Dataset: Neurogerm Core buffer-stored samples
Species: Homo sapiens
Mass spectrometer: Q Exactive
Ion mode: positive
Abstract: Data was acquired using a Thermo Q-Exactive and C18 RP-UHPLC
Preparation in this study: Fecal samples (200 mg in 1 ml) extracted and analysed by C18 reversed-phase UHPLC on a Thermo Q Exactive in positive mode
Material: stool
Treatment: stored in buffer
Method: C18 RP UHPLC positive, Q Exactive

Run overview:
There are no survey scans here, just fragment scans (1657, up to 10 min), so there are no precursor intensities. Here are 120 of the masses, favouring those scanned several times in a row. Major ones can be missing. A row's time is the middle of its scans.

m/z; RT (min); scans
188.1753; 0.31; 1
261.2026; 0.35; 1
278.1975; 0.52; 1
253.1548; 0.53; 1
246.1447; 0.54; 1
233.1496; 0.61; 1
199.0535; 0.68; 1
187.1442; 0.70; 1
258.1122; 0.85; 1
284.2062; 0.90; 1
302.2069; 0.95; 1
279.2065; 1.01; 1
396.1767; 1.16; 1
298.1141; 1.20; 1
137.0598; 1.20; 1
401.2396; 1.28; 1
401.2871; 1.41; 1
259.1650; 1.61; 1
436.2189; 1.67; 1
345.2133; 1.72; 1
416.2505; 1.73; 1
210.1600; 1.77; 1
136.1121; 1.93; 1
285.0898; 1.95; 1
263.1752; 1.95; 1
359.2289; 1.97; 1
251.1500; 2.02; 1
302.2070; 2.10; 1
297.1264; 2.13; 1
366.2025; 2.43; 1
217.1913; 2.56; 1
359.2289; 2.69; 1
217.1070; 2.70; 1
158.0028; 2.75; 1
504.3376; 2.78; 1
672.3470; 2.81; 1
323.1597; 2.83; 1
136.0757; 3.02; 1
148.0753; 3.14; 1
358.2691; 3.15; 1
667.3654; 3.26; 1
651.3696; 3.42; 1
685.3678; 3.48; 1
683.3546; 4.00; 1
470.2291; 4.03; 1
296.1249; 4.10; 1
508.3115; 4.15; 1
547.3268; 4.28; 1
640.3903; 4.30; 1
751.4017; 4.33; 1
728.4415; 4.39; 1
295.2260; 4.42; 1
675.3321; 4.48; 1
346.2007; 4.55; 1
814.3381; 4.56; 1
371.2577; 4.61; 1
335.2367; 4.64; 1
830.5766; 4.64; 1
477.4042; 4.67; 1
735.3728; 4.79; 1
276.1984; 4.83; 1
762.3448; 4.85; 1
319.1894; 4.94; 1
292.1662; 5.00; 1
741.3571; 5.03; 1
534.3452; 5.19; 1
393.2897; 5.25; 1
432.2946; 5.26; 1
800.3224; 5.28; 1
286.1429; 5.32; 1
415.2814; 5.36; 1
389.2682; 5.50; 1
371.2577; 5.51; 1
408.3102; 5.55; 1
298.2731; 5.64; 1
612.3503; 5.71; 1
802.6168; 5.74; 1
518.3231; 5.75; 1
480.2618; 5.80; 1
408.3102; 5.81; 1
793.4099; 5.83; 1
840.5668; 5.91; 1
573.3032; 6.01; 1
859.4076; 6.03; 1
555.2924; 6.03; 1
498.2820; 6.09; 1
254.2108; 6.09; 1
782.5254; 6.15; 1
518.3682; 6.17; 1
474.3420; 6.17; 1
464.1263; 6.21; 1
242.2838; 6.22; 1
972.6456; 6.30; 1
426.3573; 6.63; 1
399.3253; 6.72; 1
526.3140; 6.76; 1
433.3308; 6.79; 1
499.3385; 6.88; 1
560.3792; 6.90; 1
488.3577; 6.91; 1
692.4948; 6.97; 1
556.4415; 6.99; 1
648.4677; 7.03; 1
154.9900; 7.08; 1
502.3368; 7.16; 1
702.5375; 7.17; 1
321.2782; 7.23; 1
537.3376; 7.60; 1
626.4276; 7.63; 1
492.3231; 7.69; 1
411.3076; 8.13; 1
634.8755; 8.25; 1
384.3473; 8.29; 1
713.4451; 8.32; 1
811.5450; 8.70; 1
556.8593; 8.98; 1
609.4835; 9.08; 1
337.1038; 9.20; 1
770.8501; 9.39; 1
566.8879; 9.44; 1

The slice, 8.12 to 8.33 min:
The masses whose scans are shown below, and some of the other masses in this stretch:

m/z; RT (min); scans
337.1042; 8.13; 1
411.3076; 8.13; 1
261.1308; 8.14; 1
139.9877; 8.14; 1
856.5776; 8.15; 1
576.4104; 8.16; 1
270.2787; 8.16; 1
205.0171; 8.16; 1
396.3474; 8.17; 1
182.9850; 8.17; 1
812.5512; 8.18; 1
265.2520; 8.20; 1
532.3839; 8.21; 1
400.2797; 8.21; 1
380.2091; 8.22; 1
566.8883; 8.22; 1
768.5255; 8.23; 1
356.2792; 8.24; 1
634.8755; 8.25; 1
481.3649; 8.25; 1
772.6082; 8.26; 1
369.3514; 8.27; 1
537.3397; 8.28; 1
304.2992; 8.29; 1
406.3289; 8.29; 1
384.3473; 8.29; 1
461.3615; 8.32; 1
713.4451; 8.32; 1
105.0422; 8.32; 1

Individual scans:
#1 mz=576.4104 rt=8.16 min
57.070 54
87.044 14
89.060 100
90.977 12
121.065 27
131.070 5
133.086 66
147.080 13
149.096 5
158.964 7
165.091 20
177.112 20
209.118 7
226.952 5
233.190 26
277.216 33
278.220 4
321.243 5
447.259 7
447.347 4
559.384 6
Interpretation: Tentatively Anapoe-X-114, CC(C)(C)CC(C)(C)c1ccc(OCCOCCOCCOCCOCCOCCOCCOCCO)cc1 (C30H54O9, [M+NH4]+).
Annotated peaks:
  559.384 = C30H55O9+ (loss of NH3)
  447.347 = C28H47O4+
  447.259 = C22H39O9+ (loss of C8H19N)
  277.216 = C18H29O2+
  233.190 = C16H25O+
  209.118 = C12H17O3+
  177.112 = C8H17O4+
  165.091 = C10H13O2+
  149.096 = C10H13O+
  147.080 = C10H11O+
  133.086 = C6H13O3+
  131.070 = C6H11O3+
  121.065 = C8H9O+
  89.060 = C4H9O2+
  87.044 = C4H7O2+
  57.070 = C4H9+
Candidates for C30H54O9 [M+NH4]+, with the chance of each:
  Anapoe-X-114, CC(C)(C)CC(C)(C)c1ccc(OCCOCCOCCOCCOCCOCCOCCOCCO)cc1 (53%)
  CCCCCCCCc1ccc(OCCOCCOCCOCCOCCOCCOCCOCCO)cc1 (11%)
  none of these (36%)

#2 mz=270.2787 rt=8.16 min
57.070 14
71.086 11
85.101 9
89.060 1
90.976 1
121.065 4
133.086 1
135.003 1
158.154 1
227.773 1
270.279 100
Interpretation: The ion is C17H36NO+.
Annotated peaks:
  270.279 = C17H36NO+ (precursor)
  158.154 = C9H20NO+ (loss of C8H16)
  85.101 = C6H13+ (loss of C11H23NO)
  71.086 = C5H11+ (loss of C12H25NO)
  57.070 = C4H9+

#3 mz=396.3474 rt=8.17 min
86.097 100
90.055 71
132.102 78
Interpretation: Likely formula C24H45NO3 ([M+H]+, ion C24H46NO3+).
Annotated peaks:
  132.102 = C6H14NO2+
  90.055 = C3H8NO2+
  86.097 = C5H12N+

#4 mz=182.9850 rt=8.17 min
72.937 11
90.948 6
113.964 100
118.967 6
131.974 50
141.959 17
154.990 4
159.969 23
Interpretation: Reads as inorganic or metal-containing ion.

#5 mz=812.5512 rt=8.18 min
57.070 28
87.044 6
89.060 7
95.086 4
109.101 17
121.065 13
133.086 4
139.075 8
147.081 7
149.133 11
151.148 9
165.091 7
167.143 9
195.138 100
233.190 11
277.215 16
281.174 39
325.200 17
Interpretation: By mass alone: 151.148 C11H19+, 149.133 C11H17+, 121.065 C8H9O+, 109.101 C8H13+, 89.060 C4H9O2+, 87.044 C4H7O2+, 57.070 C4H9+. Formula: undetermined. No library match.

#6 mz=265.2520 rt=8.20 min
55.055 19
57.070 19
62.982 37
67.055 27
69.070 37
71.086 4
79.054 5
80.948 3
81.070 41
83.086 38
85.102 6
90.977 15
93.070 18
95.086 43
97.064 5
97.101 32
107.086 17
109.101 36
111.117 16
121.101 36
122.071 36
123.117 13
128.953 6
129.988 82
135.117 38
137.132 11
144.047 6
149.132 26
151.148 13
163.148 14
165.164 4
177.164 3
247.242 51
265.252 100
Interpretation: Ion formula probably C18H33O+.
Annotated peaks:
  265.252 = C18H33O+ (precursor)
  247.242 = C18H31+ (loss of H2O)
  177.164 = C13H21+ (loss of C5H12O)
  165.164 = C12H21+ (loss of C6H12O)
  163.148 = C12H19+ (loss of C6H14O)
  151.148 = C11H19+ (loss of C7H14O)
  149.132 = C11H17+ (loss of C7H16O)
  137.132 = C10H17+ (loss of C8H16O)
  135.117 = C10H15+ (loss of C8H18O)
  123.117 = C9H15+ (loss of C9H18O)
  121.101 = C9H13+ (loss of C9H20O)
  111.117 = C8H15+ (loss of C10H18O)
  109.101 = C8H13+ (loss of C10H20O)
  107.086 = C8H11+ (loss of C10H22O)
  97.101 = C7H13+ (loss of C11H20O)
  97.064 = C6H9O+ (loss of C12H24)
  95.086 = C7H11+ (loss of C11H22O)
  93.070 = C7H9+ (loss of C11H24O)
  85.102 = C6H13+ (loss of C12H20O)
  83.086 = C6H11+ (loss of C12H22O)
  81.070 = C6H9+ (loss of C12H24O)
  79.054 = C6H7+ (loss of C12H26O)
  71.086 = C5H11+ (loss of C13H22O)
  69.070 = C5H9+ (loss of C13H24O)
  67.055 = C5H7+ (loss of C13H26O)
  57.070 = C4H9+
  55.055 = C4H7+

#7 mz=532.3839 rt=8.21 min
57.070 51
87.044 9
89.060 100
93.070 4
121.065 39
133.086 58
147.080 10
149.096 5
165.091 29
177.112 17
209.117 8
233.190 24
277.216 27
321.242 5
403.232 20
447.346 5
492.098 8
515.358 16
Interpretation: [M+NH4]+ of C28H50O8, probably CC(C)(C)CC(C)(C)c1ccc(OCCOCCOCCOCCOCCOCCOCCO)cc1.
Annotated peaks:
  515.358 = C28H51O8+ (loss of NH3)
  403.232 = C20H35O8+ (piece *c1ccc(OCCOCCOCCOCCOCCOCCOCCO)cc1)
  277.216 = C18H29O2+ (piece *CCOCCOc1ccc(C(C)(C)CC(C)(C)C)cc1)
  233.190 = C16H25O+ (piece *CCOc1ccc(C(C)(C)CC(C)(C)C)cc1)
  209.117 = C12H17O3+
  165.091 = C10H13O2+
  149.096 = C10H13O+
  147.080 = C10H11O+
  121.065 = C8H9O+
  93.070 = C7H9+
  87.044 = C4H7O2+
  57.070 = C4H9+ (piece *C(C)(C)C)
Candidates for C28H50O8 [M+NH4]+, with the chance of each:
  CC(C)(C)CC(C)(C)c1ccc(OCCOCCOCCOCCOCCOCCOCCO)cc1 (77%)
  none of these (23%)

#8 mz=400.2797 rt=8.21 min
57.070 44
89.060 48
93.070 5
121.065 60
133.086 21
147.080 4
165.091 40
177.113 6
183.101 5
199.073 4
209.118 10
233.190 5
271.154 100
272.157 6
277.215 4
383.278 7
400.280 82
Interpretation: By mass alone: 133.086 C6H13O3+, 121.065 C8H9O+, 93.070 C7H9+, 89.060 C4H9O2+, 57.070 C4H9+. Commonly read as 133.086 (polyethylene glycol unit), 89.060 (polyethylene glycol unit), though other structures fit. Formula candidates: C20H38N3O5+, score 0.38. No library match.

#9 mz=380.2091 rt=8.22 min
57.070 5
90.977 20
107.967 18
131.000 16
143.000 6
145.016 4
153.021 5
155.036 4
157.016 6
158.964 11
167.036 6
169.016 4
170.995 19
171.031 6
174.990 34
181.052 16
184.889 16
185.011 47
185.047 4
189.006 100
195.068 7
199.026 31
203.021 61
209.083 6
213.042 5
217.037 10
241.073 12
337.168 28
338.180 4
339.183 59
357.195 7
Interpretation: Reads as metal adduct ion.

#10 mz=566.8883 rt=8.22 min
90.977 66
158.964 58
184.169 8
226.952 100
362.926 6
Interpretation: Reads as salt cluster ion.

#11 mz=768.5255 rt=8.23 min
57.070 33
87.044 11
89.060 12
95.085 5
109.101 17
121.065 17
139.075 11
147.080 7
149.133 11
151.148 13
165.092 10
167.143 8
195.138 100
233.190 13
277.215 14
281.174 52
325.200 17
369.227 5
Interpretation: By mass alone: 165.092 C10H13O2+, 151.148 C11H19+, 149.133 C11H17+, 121.065 C8H9O+, 109.101 C8H13+, 89.060 C4H9O2+, 87.044 C4H7O2+, 57.070 C4H9+. Formula: undetermined. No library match.

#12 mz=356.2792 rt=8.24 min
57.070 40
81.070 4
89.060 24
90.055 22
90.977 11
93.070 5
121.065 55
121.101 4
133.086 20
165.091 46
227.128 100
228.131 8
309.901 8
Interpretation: The ion is C20H38NO4+. Class: Benzene and substituted derivatives.
Annotated peaks:
  227.128 = C12H19O4+ (loss of C8H19N)
  165.091 = C10H13O2+
  121.101 = C9H13+
  121.065 = C8H9O+
  93.070 = C7H9+
  81.070 = C6H9+
  57.070 = C4H9+

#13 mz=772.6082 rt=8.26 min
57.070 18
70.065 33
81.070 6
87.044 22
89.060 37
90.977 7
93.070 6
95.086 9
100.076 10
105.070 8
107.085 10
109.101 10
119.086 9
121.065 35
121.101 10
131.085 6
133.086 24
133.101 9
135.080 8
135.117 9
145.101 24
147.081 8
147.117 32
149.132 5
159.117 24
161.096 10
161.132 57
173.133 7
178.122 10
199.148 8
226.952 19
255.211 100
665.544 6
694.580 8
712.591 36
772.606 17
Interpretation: By mass alone: 173.133 C13H17+, 161.132 C12H17+, 159.117 C12H15+, 149.132 C11H17+, 147.117 C11H15+, 145.101 C11H13+, 135.117 C10H15+, 133.101 C10H13+, 133.086 C6H13O3+, 131.085 C10H11+, 121.101 C9H13+, 121.065 C8H9O+, 119.086 C9H11+, 109.101 C8H13+, 107.085 C8H11+, 105.070 C8H9+, 100.076 C5H10NO+, 95.086 C7H11+, 93.070 C7H9+, 89.060 C4H9O2+, 87.044 C4H7O2+, 81.070 C6H9+, 70.065 C4H8N+, 57.070 C4H9+. Commonly read as 133.086 (polyethylene glycol unit), 89.060 (polyethylene glycol unit), 70.065 (proline immonium), though other structures fit. Formula: undetermined. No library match.

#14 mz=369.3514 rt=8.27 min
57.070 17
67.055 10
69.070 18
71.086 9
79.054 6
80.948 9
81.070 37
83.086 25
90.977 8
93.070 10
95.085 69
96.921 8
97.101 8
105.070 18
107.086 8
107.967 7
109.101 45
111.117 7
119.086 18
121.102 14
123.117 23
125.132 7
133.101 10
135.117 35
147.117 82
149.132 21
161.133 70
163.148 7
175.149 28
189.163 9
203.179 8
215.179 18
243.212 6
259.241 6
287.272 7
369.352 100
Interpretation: The ion is C27H45+. Class: Steroids and steroid derivatives.
Annotated peaks:
  369.352 = C27H45+ (precursor)
  259.241 = C19H31+ (loss of C8H14)
  243.212 = C18H27+ (loss of C9H18)
  215.179 = C16H23+ (loss of C11H22)
  203.179 = C15H23+ (loss of C12H22)
  175.149 = C13H19+ (loss of C14H26)
  163.148 = C12H19+
  161.133 = C12H17+
  149.132 = C11H17+
  147.117 = C11H15+
  135.117 = C10H15+
  133.101 = C10H13+
  125.132 = C9H17+
  123.117 = C9H15+
  121.102 = C9H13+
  119.086 = C9H11+
  111.117 = C8H15+
  109.101 = C8H13+
  107.086 = C8H11+
  105.070 = C8H9+
  97.101 = C7H13+
  95.085 = C7H11+
  93.070 = C7H9+
  83.086 = C6H11+
  81.070 = C6H9+
  79.054 = C6H7+
  71.086 = C5H11+
  69.070 = C5H9+
  67.055 = C5H7+
  57.070 = C4H9+

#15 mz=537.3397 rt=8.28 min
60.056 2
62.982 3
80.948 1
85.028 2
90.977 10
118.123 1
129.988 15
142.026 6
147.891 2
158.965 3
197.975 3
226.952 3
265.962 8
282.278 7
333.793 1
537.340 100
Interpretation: The ion is C28H50NaO8+. This ion alone may not settle the call.

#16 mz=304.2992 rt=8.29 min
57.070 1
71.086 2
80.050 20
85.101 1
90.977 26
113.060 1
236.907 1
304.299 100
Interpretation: The ion is C21H38N+.

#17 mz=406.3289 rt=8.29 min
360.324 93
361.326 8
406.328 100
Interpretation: Ion formula probably C23H45NNaO3+. A better scan would help confirm this.
Annotated peaks:
  406.328 = C23H45NNaO3+ (precursor)
  360.324 = C22H43NNaO+ (loss of CH2O2)
Candidates for C23H45NO3 [M+Na]+, with the chance of each:
  Serinolamide A, CCCCCCCCCCCCCC=CCCC(=O)N(C)C(CO)COC (21%)
  11-(dodecanoylamino)undecanoic acid, CCCCCCCCCCCC(=O)NCCCCCCCCCCC(=O)O (4%)
  none of these (75%)

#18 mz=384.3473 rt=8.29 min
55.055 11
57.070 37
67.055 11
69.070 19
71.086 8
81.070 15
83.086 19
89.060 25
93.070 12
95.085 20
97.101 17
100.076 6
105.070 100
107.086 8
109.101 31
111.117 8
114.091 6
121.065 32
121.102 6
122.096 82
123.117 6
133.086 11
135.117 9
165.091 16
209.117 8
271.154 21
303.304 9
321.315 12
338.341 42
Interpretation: Likely formula C23H45NO3 ([M+H]+, ion C23H46NO3+).
Annotated peaks:
  338.341 = C22H44NO+ (loss of CH2O2)
  321.315 = C22H41O+ (loss of CH5NO2)
  303.304 = C22H39+
  165.091 = C10H13O2+
  135.117 = C10H15+
  123.117 = C9H15+
  122.096 = C8H12N+
  121.102 = C9H13+
  121.065 = C8H9O+
  114.091 = C6H12NO+
  111.117 = C8H15+
  109.101 = C8H13+
  107.086 = C8H11+
  105.070 = C8H9+
  100.076 = C5H10NO+
  97.101 = C7H13+
  95.085 = C7H11+
  93.070 = C7H9+
  83.086 = C6H11+
  81.070 = C6H9+
  71.086 = C5H11+
  69.070 = C5H9+
  67.055 = C5H7+
  57.070 = C4H9+
  55.055 = C4H7+
Candidates for C23H45NO3 [M+H]+, with the chance of each:
  23-amino-23-oxotricosanoic acid, NC(=O)CCCCCCCCCCCCCCCCCCCCCC(=O)O (23%)
  none of these (77%)

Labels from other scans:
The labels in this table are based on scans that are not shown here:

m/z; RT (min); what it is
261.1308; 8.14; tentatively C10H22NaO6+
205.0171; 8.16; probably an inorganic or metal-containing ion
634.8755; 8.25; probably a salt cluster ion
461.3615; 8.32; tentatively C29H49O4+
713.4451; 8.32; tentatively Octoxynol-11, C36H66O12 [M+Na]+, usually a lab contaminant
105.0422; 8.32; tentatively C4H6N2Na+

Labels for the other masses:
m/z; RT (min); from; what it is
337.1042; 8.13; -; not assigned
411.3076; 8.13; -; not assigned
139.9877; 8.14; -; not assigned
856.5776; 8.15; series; likely an ethoxylated polymer, one of a series with steps of C2H4O
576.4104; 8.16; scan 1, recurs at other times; tentatively Anapoe-X-114, C30H54O9 [M+NH4]+, usually a lab contaminant (perhaps background, or a peak's tail)
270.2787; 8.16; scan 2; C17H36NO+
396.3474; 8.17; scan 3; probably C24H45NO3 [M+H]+
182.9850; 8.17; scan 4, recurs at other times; probably an inorganic or metal-containing ion (perhaps background, or a peak's tail)
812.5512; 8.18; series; likely an ethoxylated polymer, one of a series with steps of C2H4O
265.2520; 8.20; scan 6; tentatively C18H33O+
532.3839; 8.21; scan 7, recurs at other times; likely CC(C)(C)CC(C)(C)c1ccc(OCCOCCOCCOCCOCCOCCOCCO)cc1, C28H50O8 [M+NH4]+, usually a lab contaminant (perhaps background, or a peak's tail)
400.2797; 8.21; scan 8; not assigned
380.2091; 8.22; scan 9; probably a metal adduct ion
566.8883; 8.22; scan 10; probably a salt cluster ion
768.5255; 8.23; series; likely an ethoxylated polymer, one of a series with steps of C2H4O
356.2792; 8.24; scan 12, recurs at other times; C20H38NO4+ (perhaps background, or a peak's tail)
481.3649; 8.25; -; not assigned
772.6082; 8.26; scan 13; not assigned
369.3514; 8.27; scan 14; C27H45+
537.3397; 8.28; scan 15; probably C28H50NaO8+
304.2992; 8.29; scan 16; probably C21H38N+
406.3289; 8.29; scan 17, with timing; probably [M+Na]+ of the molecule that gives 384.3473 (C23H45NO3)
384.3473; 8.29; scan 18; probably C23H45NO3 [M+H]+

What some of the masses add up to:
- At 8.29 min, 2 masses probably come from one molecule, C23H45NO3: 384.3473 [M+H]+ and 406.3289 [M+Na]+.